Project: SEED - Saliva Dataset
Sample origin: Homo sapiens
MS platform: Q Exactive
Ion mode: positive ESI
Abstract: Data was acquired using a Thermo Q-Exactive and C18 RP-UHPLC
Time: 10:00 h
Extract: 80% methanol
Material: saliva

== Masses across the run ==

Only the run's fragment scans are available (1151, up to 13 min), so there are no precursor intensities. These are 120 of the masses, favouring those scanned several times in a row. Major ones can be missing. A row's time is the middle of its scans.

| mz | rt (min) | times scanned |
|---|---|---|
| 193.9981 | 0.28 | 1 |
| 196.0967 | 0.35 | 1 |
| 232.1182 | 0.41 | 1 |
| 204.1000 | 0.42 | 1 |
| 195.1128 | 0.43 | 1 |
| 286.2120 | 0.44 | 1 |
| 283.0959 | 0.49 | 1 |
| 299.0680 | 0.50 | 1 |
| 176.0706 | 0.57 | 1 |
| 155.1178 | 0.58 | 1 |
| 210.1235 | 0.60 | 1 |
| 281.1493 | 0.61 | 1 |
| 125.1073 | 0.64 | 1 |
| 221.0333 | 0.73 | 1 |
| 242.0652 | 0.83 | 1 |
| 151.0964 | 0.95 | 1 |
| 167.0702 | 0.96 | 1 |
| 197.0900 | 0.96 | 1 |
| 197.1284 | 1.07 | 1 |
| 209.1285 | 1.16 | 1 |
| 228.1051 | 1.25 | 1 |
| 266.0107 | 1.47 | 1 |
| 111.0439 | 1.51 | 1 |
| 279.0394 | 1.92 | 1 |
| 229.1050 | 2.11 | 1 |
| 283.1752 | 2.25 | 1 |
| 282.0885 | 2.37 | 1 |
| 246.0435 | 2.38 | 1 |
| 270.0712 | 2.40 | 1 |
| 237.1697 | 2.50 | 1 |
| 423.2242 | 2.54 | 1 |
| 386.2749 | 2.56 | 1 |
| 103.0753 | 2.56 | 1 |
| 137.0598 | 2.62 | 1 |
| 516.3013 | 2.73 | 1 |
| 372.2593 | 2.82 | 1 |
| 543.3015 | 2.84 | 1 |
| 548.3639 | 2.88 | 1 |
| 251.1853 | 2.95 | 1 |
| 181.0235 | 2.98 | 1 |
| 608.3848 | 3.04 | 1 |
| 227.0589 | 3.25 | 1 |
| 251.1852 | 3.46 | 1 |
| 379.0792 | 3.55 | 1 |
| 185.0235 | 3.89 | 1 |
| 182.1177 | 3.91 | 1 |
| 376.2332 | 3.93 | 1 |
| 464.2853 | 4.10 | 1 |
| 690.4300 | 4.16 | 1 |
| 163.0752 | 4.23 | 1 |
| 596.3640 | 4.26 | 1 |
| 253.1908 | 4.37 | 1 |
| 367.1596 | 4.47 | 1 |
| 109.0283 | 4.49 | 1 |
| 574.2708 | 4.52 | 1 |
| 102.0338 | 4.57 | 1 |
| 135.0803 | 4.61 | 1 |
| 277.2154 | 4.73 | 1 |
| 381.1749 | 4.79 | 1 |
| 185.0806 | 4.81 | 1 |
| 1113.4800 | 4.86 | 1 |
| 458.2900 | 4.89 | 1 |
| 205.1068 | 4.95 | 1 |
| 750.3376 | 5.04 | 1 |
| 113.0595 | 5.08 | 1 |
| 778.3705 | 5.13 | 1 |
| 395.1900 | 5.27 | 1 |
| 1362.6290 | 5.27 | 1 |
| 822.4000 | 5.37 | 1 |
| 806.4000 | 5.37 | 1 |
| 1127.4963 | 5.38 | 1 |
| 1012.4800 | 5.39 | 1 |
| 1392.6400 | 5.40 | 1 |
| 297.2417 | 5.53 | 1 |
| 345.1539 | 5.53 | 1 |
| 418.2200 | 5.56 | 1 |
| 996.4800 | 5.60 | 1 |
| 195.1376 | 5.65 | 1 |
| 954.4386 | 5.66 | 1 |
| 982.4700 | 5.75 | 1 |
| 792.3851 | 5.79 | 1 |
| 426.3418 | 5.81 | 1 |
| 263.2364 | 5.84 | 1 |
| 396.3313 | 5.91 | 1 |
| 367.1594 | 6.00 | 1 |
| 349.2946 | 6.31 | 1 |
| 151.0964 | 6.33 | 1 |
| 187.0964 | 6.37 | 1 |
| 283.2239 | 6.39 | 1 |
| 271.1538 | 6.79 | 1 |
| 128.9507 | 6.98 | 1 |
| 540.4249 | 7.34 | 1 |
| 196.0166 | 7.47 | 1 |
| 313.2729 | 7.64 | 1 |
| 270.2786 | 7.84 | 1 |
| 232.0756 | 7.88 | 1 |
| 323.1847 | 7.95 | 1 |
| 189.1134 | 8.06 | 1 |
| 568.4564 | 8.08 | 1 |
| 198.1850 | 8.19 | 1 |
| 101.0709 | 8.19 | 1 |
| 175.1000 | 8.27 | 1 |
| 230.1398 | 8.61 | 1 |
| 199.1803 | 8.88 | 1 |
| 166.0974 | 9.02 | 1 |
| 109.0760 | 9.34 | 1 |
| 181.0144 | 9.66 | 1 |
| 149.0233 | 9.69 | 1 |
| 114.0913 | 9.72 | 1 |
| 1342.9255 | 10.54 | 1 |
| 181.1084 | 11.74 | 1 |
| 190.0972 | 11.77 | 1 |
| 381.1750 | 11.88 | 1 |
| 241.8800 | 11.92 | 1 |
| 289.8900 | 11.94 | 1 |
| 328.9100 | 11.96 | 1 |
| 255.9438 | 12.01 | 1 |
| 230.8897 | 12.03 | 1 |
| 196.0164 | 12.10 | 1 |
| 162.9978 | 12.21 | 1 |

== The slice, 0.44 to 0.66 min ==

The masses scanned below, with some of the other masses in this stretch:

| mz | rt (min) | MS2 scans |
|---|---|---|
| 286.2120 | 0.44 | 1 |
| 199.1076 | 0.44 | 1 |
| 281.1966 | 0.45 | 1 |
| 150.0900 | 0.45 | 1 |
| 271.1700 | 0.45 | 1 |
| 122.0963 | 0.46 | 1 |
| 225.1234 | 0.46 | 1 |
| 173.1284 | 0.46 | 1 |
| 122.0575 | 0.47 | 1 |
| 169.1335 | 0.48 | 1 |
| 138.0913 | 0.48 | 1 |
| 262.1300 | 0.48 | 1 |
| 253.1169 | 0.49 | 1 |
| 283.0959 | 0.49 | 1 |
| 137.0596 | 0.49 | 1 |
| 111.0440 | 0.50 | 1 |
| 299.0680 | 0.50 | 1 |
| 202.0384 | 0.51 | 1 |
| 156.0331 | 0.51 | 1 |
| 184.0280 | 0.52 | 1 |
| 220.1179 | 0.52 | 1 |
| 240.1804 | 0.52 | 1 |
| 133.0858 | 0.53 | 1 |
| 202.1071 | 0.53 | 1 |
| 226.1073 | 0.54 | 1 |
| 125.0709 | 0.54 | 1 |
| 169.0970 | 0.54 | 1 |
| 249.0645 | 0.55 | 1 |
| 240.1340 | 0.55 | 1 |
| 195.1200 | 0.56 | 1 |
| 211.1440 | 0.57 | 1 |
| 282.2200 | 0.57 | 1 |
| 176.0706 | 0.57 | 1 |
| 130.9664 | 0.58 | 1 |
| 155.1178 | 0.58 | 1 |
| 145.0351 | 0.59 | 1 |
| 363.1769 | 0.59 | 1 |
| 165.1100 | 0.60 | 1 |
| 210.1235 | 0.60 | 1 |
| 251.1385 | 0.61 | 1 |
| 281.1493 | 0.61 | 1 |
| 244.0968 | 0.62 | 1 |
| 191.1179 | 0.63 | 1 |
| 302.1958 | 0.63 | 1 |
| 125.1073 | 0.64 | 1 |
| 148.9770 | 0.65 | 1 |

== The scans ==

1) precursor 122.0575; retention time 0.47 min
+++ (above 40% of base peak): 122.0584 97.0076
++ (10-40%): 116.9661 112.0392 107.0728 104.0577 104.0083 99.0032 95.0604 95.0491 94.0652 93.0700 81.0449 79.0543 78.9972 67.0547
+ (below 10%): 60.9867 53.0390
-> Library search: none. No formula scored well. Fragments with one fitting formula: 81.0449 C4H5N2+, 67.0547 C5H7+, 53.0390 C4H5+.

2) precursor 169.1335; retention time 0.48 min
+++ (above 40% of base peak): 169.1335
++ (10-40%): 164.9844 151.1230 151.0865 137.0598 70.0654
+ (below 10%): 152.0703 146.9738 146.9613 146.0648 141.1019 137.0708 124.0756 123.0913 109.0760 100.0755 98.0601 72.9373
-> Likely formula C9H16N2O ([M+H]+, ion C9H17N2O+).
Peak assignments:
  m/z 70.0654 C4H8N+
  m/z 98.0601 C5H8NO+
  m/z 100.0755 C5H10NO+
  m/z 109.0760 C6H9N2+
  m/z 123.0913 C7H11N2+
  m/z 124.0756 C7H10NO+
  m/z 141.1019 C7H13N2O+
  m/z 151.1230 C9H15N2+
  m/z 169.1335 C9H17N2O+ (precursor)

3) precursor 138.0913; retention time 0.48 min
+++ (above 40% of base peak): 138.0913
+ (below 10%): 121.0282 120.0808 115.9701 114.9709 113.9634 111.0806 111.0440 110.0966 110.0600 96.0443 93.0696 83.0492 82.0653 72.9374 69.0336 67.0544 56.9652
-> Ion formula C8H12NO+; adduct and structure open.
Peak assignments:
  m/z 67.0544 C5H7+
  m/z 69.0336 C4H5O+
  m/z 82.0653 C5H8N+
  m/z 83.0492 C5H7O+
  m/z 93.0696 C7H9+
  m/z 96.0443 C5H6NO+
  m/z 110.0600 C6H8NO+
  m/z 110.0966 C7H12N+
  m/z 111.0806 C7H11O+
  m/z 120.0808 C8H10N+
  m/z 138.0913 C8H12NO+ (precursor)

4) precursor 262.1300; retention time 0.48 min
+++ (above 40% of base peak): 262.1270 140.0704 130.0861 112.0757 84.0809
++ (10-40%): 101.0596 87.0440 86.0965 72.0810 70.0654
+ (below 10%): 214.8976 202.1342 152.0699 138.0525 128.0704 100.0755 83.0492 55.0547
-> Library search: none. No formula scored well. Fragments with one fitting formula: 140.0704 C7H10NO2+, 130.0861 C6H12NO2+, 112.0757 C6H10NO+, 101.0596 C5H9O2+, 87.0440 C4H7O2+, 86.0965 C5H12N+, 84.0809 C5H10N+, 72.0810 C4H10N+, 70.0654 C4H8N+, 55.0547 C4H7+.

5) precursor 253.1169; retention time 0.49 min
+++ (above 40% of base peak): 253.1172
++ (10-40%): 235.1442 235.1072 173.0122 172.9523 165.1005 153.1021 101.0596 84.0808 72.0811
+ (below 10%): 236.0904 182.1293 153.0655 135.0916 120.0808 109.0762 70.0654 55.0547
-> Ion formula probably C12H17N2O4+. A better scan would help confirm this.
Peak assignments:
  m/z 55.0547 C4H7+
  m/z 70.0654 C4H8N+
  m/z 72.0811 C4H10N+
  m/z 84.0808 C5H10N+
  m/z 101.0596 C5H9O2+
  m/z 109.0762 C6H9N2+
  m/z 120.0808 C8H10N+
  m/z 135.0916 C8H11N2+
  m/z 153.0655 C7H9N2O2+
  m/z 153.1021 C8H13N2O+
  m/z 235.1072 C12H15N2O3+
  m/z 253.1172 C12H17N2O4+ (precursor)
Candidates for C12H16N2O4 [M+H]+, with the chance of each:
  H-Phe-Ser-OH, NC(Cc1ccccc1)C(=O)NC(CO)C(=O)O (0.37)
  other (0.63)

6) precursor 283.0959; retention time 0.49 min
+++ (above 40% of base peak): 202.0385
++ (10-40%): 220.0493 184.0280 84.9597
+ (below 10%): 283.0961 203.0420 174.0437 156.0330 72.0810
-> Probably not a sample metabolite as such: calcium adduct ion, CaC11H19N2O4+.

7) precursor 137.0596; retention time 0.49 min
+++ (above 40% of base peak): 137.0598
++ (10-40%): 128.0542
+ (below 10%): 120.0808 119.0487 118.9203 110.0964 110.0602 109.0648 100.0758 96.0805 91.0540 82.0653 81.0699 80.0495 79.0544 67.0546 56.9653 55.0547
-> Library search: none. No formula scored well. Losses from the precursor: H2O to 119.0487, CO to 109.0648, CH2O2 to 91.0540. Fragments with one fitting formula: 119.0487 C8H7O+, 109.0648 C7H9O+, 91.0540 C7H7+, 81.0699 C6H9+, 80.0495 C5H6N+, 79.0544 C6H7+, 67.0546 C5H7+, 55.0547 C4H7+.

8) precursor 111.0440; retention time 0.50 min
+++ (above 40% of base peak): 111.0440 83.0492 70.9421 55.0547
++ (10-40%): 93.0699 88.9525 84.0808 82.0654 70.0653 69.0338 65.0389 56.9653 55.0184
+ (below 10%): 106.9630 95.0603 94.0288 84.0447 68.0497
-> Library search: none. No formula scored well. Losses from the precursor: CO to 83.0492, C2H2O to 69.0338, CH2O2 to 65.0389. Fragments with one fitting formula: 83.0492 C5H7O+, 69.0338 C4H5O+, 65.0389 C5H5+, 55.0547 C4H7+, 55.0184 C3H3O+.

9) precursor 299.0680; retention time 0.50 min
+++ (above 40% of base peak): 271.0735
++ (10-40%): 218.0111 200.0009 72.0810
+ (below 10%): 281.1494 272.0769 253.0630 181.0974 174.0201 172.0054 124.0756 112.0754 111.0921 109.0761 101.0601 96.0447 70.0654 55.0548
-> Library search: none. No formula scored well. Losses from the precursor: CO to 271.0735. Fragments with one fitting formula: 101.0601 C5H9O2+, 72.0810 C4H10N+, 70.0654 C4H8N+, 55.0548 C4H7+.

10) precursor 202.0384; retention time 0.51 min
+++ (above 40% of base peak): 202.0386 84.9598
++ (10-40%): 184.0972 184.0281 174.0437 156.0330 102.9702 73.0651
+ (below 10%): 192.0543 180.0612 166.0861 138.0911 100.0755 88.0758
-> Probably not a sample metabolite as such: calcium adduct ion, CaC6H12NO4+.

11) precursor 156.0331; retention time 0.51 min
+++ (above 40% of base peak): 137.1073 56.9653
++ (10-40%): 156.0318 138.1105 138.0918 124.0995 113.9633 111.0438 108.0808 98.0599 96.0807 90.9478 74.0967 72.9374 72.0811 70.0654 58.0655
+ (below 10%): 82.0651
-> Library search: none. No formula scored well. Fragments with one fitting formula: 58.0655 C3H8N+.

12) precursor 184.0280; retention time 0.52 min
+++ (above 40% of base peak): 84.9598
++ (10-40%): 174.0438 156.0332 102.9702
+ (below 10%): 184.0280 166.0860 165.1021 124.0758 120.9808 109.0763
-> Likely inorganic or metal-containing ion.

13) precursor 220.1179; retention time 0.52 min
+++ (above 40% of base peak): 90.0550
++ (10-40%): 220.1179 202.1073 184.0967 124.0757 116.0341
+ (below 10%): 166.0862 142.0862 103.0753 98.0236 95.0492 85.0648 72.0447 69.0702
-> Neutral formula C9H17NO5 ([M+H]+); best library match pantothenic acid, SMILES CC(C)(CO)C(O)C(=O)NCCC(=O)O. Class: Organic oxygen compounds > Organooxygen compounds.
Peak assignments:
  m/z 69.0702 C5H9+
  m/z 72.0447 C3H6NO+
  m/z 85.0648 C5H9O+
  m/z 90.0550 C3H8NO2+
  m/z 95.0492 C6H7O+
  m/z 98.0236 C4H4NO2+
  m/z 103.0753 C5H11O2+ (*C(O)C(C)(C)CO)
  m/z 116.0341 C4H6NO3+ (*C(=O)NCCC(=O)O)
  m/z 124.0757 C7H10NO+
  m/z 142.0862 C7H12NO2+
  m/z 166.0862 C9H12NO2+
  m/z 184.0967 C9H14NO3+
  m/z 202.1073 C9H16NO4+
  m/z 220.1179 C9H18NO5+ (precursor)

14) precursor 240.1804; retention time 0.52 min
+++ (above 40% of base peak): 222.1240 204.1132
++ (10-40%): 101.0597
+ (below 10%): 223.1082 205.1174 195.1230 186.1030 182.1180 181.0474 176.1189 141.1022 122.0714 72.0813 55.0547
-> Ion formula C10H26NO5+; adduct and structure open. A better scan would help confirm this.

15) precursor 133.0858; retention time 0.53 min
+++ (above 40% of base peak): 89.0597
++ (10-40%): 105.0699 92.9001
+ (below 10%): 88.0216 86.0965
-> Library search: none. Tentative formulas, best first: C6H13O3+ 0.41. Fragments with one fitting formula: 89.0597 C4H9O2+.

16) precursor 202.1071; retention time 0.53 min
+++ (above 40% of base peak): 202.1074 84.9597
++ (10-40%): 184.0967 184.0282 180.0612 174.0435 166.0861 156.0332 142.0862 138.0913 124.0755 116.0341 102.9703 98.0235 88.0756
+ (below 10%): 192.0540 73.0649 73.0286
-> Comes out with scan 13, and together they fit one molecule, C9H17NO5, as [M+H]+ there and [M+H-H2O]+ here. The ion is then C9H16NO4+.

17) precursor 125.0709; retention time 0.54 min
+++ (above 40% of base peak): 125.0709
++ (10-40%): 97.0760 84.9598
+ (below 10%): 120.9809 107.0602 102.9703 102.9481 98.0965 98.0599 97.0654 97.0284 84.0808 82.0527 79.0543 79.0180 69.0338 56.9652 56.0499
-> Ion formula C6H9N2O+; adduct and structure open. A better scan would help confirm this.

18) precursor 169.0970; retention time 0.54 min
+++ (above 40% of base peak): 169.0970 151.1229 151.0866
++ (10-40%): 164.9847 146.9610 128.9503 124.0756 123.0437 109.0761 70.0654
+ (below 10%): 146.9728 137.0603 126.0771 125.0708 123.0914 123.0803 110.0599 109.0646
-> Likely formula C8H12N2O2 ([M+H]+, ion C8H13N2O2+).
Peak assignments:
  m/z 70.0654 C4H8N+
  m/z 109.0646 C7H9O+
  m/z 109.0761 C6H9N2+
  m/z 110.0599 C6H8NO+
  m/z 123.0437 C7H7O2+
  m/z 123.0914 C7H11N2+
  m/z 124.0756 C7H10NO+
  m/z 125.0708 C6H9N2O+
  m/z 151.0866 C8H11N2O+
  m/z 169.0970 C8H13N2O2+ (precursor)
Candidates for C8H12N2O2 [M+H]+, with the chance of each:
  Cyclo(-Ala-Pro), CC1N=C(O)C2CCCN2C1=O (0.35)
  N-prop-2-enoylpyrrolidine-2-carboxamide, C=CC(=O)NC(=O)C1CCCN1 (0.03)
  other (0.62)

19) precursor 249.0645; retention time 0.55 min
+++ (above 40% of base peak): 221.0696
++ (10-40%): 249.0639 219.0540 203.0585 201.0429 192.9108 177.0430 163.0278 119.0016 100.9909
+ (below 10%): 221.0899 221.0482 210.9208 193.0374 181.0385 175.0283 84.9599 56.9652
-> Probably not a sample metabolite as such: calcium adduct ion, CaC8H17O6+.

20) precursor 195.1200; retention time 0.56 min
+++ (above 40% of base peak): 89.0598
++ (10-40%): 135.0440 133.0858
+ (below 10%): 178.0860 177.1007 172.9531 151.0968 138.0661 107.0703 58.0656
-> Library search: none. No formula scored well.

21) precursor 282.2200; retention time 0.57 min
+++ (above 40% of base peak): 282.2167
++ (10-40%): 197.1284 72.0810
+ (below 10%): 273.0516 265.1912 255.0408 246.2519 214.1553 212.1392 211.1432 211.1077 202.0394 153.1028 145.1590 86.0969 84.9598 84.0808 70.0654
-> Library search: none. No formula scored well. Fragments with one fitting formula: 153.1028 C8H13N2O+, 145.1590 C9H21O+, 86.0969 C5H12N+, 84.0808 C5H10N+, 72.0810 C4H10N+, 70.0654 C4H8N+.

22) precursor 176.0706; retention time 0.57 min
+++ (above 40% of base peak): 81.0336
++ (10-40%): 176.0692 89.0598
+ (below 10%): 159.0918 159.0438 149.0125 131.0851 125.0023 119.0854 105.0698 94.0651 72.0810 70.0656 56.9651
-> Ion formula C10H10NO2+; adduct and structure open.
Peak assignments:
  m/z 81.0336 C5H5O+
  m/z 159.0438 C10H7O2+
  m/z 176.0692 C10H10NO2+ (precursor)

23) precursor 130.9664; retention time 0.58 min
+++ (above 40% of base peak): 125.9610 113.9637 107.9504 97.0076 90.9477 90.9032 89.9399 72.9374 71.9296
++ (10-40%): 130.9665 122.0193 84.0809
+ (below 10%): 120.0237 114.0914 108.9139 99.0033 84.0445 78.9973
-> Probably not a sample metabolite as such: iron adduct ion, FeC2H5NO2+.

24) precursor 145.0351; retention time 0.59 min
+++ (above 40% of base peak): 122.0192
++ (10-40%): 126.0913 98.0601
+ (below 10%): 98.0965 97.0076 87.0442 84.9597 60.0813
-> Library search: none. No formula scored well.

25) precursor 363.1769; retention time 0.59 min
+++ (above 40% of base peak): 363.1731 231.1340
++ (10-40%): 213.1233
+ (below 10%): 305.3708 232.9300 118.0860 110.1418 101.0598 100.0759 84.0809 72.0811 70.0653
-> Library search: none. Tentative formulas, best first: C15H27N2O8+ 0.13. Losses from the precursor: C5H8O4 to 231.1340. Fragments with one fitting formula: 101.0598 C5H9O2+, 100.0759 C5H10NO+, 84.0809 C5H10N+.

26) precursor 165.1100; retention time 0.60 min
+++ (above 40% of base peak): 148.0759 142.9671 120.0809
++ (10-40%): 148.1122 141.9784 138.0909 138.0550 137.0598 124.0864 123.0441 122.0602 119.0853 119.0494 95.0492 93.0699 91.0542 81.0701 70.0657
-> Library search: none. No formula scored well. Fragments with one fitting formula: 70.0657 C4H8N+.

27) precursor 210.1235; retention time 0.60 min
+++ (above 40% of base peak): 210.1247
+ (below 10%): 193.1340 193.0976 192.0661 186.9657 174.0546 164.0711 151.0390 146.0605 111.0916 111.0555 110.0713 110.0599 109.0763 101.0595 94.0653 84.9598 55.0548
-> Ion formula probably C10H16N3O2+. A better scan would help confirm this.
Peak assignments:
  m/z 55.0548 C4H7+
  m/z 94.0653 C6H8N+
  m/z 101.0595 C5H9O2+
  m/z 109.0763 C6H9N2+
  m/z 110.0599 C6H8NO+
  m/z 110.0713 C5H8N3+
  m/z 111.0555 C5H7N2O+
  m/z 111.0916 C6H11N2+
  m/z 146.0605 C9H8NO+
  m/z 164.0711 C9H10NO2+
  m/z 193.0976 C10H13N2O2+
  m/z 210.1247 C10H16N3O2+ (precursor)

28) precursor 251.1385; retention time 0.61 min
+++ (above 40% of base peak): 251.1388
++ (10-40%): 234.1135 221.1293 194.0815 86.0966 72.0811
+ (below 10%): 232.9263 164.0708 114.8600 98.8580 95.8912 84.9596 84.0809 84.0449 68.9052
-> Ion formula probably C13H19N2O3+.
Peak assignments:
  m/z 72.0811 C4H10N+
  m/z 84.0449 C4H6NO+
  m/z 84.0809 C5H10N+
  m/z 86.0966 C5H12N+
  m/z 164.0708 C9H10NO2+
  m/z 194.0815 C10H12NO3+
  m/z 221.1293 C12H17N2O2+
  m/z 251.1388 C13H19N2O3+ (precursor)

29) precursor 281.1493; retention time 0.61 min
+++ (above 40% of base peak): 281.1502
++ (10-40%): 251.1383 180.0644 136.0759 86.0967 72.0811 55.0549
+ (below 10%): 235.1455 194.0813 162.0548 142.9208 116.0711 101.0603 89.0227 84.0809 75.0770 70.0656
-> Tentatively Val-Tyr, CC(C)C(N)C(=O)NC(Cc1ccc(O)cc1)C(=O)O or a related isomer (C14H20N2O4, [M+H]+). Likely class: Carboxylic acids and derivatives.
Peak assignments:
  m/z 55.0549 C4H7+
  m/z 70.0656 C4H8N+
  m/z 72.0811 C4H10N+
  m/z 84.0809 C5H10N+
  m/z 86.0967 C5H12N+
  m/z 89.0227 C3H5O3+
  m/z 101.0603 C5H9O2+
  m/z 116.0711 C5H10NO2+
  m/z 136.0759 C8H10NO+
  m/z 162.0548 C9H8NO2+
  m/z 194.0813 C10H12NO3+
  m/z 251.1383 C13H19N2O3+
  m/z 281.1502 C14H21N2O4+ (precursor)
Candidates for C14H20N2O4 [M+H]+, with the chance of each:
  Val-Tyr, CC(C)C(N)C(=O)NC(Cc1ccc(O)cc1)C(=O)O (0.16)
  2-(5-aminopentanoylamino)-3-(4-hydroxyphenyl)propanoic acid, NCCCCC(=O)NC(Cc1ccc(O)cc1)C(=O)O (0.06)
  Tyrosyl-Valine, CC(C)C(NC(=O)C(N)Cc1ccc(O)cc1)C(=O)O (0.05)
  CC(C)C(N)C(=O)OC(=O)C(N)Cc1ccc(O)cc1 (0.04)
  other (0.69)

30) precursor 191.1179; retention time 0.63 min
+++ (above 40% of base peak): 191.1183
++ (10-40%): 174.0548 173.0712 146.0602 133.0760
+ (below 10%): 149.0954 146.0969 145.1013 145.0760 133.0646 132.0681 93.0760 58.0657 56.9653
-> Likely formula C11H14N2O ([M+H]+, ion C11H15N2O+). Likely class: Indoles and derivatives.
Peak assignments:
  m/z 58.0657 C3H8N+
  m/z 132.0681 C8H8N2+•
  m/z 133.0646 C9H9O+
  m/z 133.0760 C8H9N2+
  m/z 145.0760 C9H9N2+
  m/z 146.0602 C9H8NO+
  m/z 146.0969 C10H12N+
  m/z 149.0954 C10H13O+
  m/z 191.1183 C11H15N2O+ (precursor)
Candidates for C11H14N2O [M+H]+, with the chance of each:
  3-(2-aminopropyl)-1H-indol-5-ol, CC(N)Cc1c[nH]c2ccc(O)cc12 (0.28)
  3-(ethylaminomethyl)-1H-indol-5-ol, CCNCc1c[nH]c2ccc(O)cc12 (0.03)
  other (0.69)

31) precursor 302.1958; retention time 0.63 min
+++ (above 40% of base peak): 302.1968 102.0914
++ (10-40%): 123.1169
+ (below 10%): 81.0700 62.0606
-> Tentatively CC1(C)CC(OC(=O)CCC(=O)O)CC(C)(C)N1CCO (C15H27NO5, [M+H]+).
Peak assignments:
  m/z 62.0606 C2H8NO+
  m/z 81.0700 C6H9+
  m/z 102.0914 C5H12NO+
  m/z 123.1169 C9H15+
  m/z 302.1968 C15H28NO5+ (precursor)
Candidates for C15H27NO5 [M+H]+, with the chance of each:
  CC1(C)CC(OC(=O)CCC(=O)O)CC(C)(C)N1CCO (0.65)
  CC1(C)CC(O)CC(C)(C)N1CCOC(=O)CCC(=O)O (0.05)
  CCON1C(C)(C)CC(OC(=O)CCC(=O)O)CC1(C)C (0.04)
  CC(O)N1C(C)(C)CC(OC(=O)CCC(=O)O)CC1(C)C (0.03)
  other (0.23)

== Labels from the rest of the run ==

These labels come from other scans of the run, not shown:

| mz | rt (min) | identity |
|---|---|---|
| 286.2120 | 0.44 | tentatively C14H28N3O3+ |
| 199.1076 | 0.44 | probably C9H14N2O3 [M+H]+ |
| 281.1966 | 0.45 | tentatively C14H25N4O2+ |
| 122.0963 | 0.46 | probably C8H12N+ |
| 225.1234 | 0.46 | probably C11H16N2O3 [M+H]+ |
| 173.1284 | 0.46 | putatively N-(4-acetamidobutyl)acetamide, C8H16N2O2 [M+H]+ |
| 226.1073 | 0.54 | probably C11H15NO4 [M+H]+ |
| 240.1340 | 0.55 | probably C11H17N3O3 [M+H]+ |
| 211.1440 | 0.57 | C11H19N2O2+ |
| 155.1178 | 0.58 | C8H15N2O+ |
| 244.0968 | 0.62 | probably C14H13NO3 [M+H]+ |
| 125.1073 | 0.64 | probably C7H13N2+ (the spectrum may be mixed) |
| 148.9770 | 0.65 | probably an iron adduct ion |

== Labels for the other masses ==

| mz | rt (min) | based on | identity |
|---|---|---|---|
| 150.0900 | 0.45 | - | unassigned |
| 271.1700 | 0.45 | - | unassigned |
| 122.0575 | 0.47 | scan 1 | unassigned |
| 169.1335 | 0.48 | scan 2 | probably C9H16N2O [M+H]+ |
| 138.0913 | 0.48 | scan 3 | C8H12NO+ |
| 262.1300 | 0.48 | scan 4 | unassigned |
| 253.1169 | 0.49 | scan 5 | tentatively C12H17N2O4+ |
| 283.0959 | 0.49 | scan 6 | probably a calcium adduct ion |
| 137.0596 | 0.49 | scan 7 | unassigned |
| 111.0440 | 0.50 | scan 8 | unassigned |
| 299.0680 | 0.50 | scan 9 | unassigned |
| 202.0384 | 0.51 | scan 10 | probably a calcium adduct ion |
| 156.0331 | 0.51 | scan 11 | unassigned |
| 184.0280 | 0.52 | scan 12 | probably an inorganic or metal-containing ion |
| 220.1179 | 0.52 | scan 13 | putatively pantothenic acid, C9H17NO5 [M+H]+ |
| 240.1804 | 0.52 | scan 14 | probably C10H26NO5+ |
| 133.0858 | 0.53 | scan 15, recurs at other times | unassigned (perhaps background, or a peak's tail) |
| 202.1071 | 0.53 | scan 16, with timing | probably [M+H-H2O]+ of the molecule that gives 220.1179 (putatively pantothenic acid) |
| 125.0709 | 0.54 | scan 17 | probably C6H9N2O+ |
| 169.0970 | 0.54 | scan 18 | probably C8H12N2O2 [M+H]+ |
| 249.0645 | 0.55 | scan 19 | probably a calcium adduct ion |
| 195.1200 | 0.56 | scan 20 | unassigned |
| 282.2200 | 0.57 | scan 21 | unassigned |
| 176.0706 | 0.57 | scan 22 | C10H10NO2+ |
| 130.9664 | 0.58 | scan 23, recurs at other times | probably an iron adduct ion (perhaps background, or a peak's tail) |
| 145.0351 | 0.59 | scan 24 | unassigned |
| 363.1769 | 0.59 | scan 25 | unassigned |
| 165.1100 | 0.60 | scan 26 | unassigned |
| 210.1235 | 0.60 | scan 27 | tentatively C10H16N3O2+ |
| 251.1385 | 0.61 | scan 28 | tentatively C13H19N2O3+ |
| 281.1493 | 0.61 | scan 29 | tentatively Val-Tyr or an isomer, C14H20N2O4 [M+H]+ |
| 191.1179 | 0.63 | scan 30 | probably C11H14N2O [M+H]+ |
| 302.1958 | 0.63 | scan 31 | tentatively CC1(C)CC(OC(=O)CCC(=O)O)CC(C)(C)N1CCO, C15H27NO5 [M+H]+, usually a lab contaminant |

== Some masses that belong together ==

- At 0.52 min, 2 masses probably come from one molecule, putatively pantothenic acid (C9H17NO5): 220.1179 [M+H]+ and 202.1071 [M+H-H2O]+.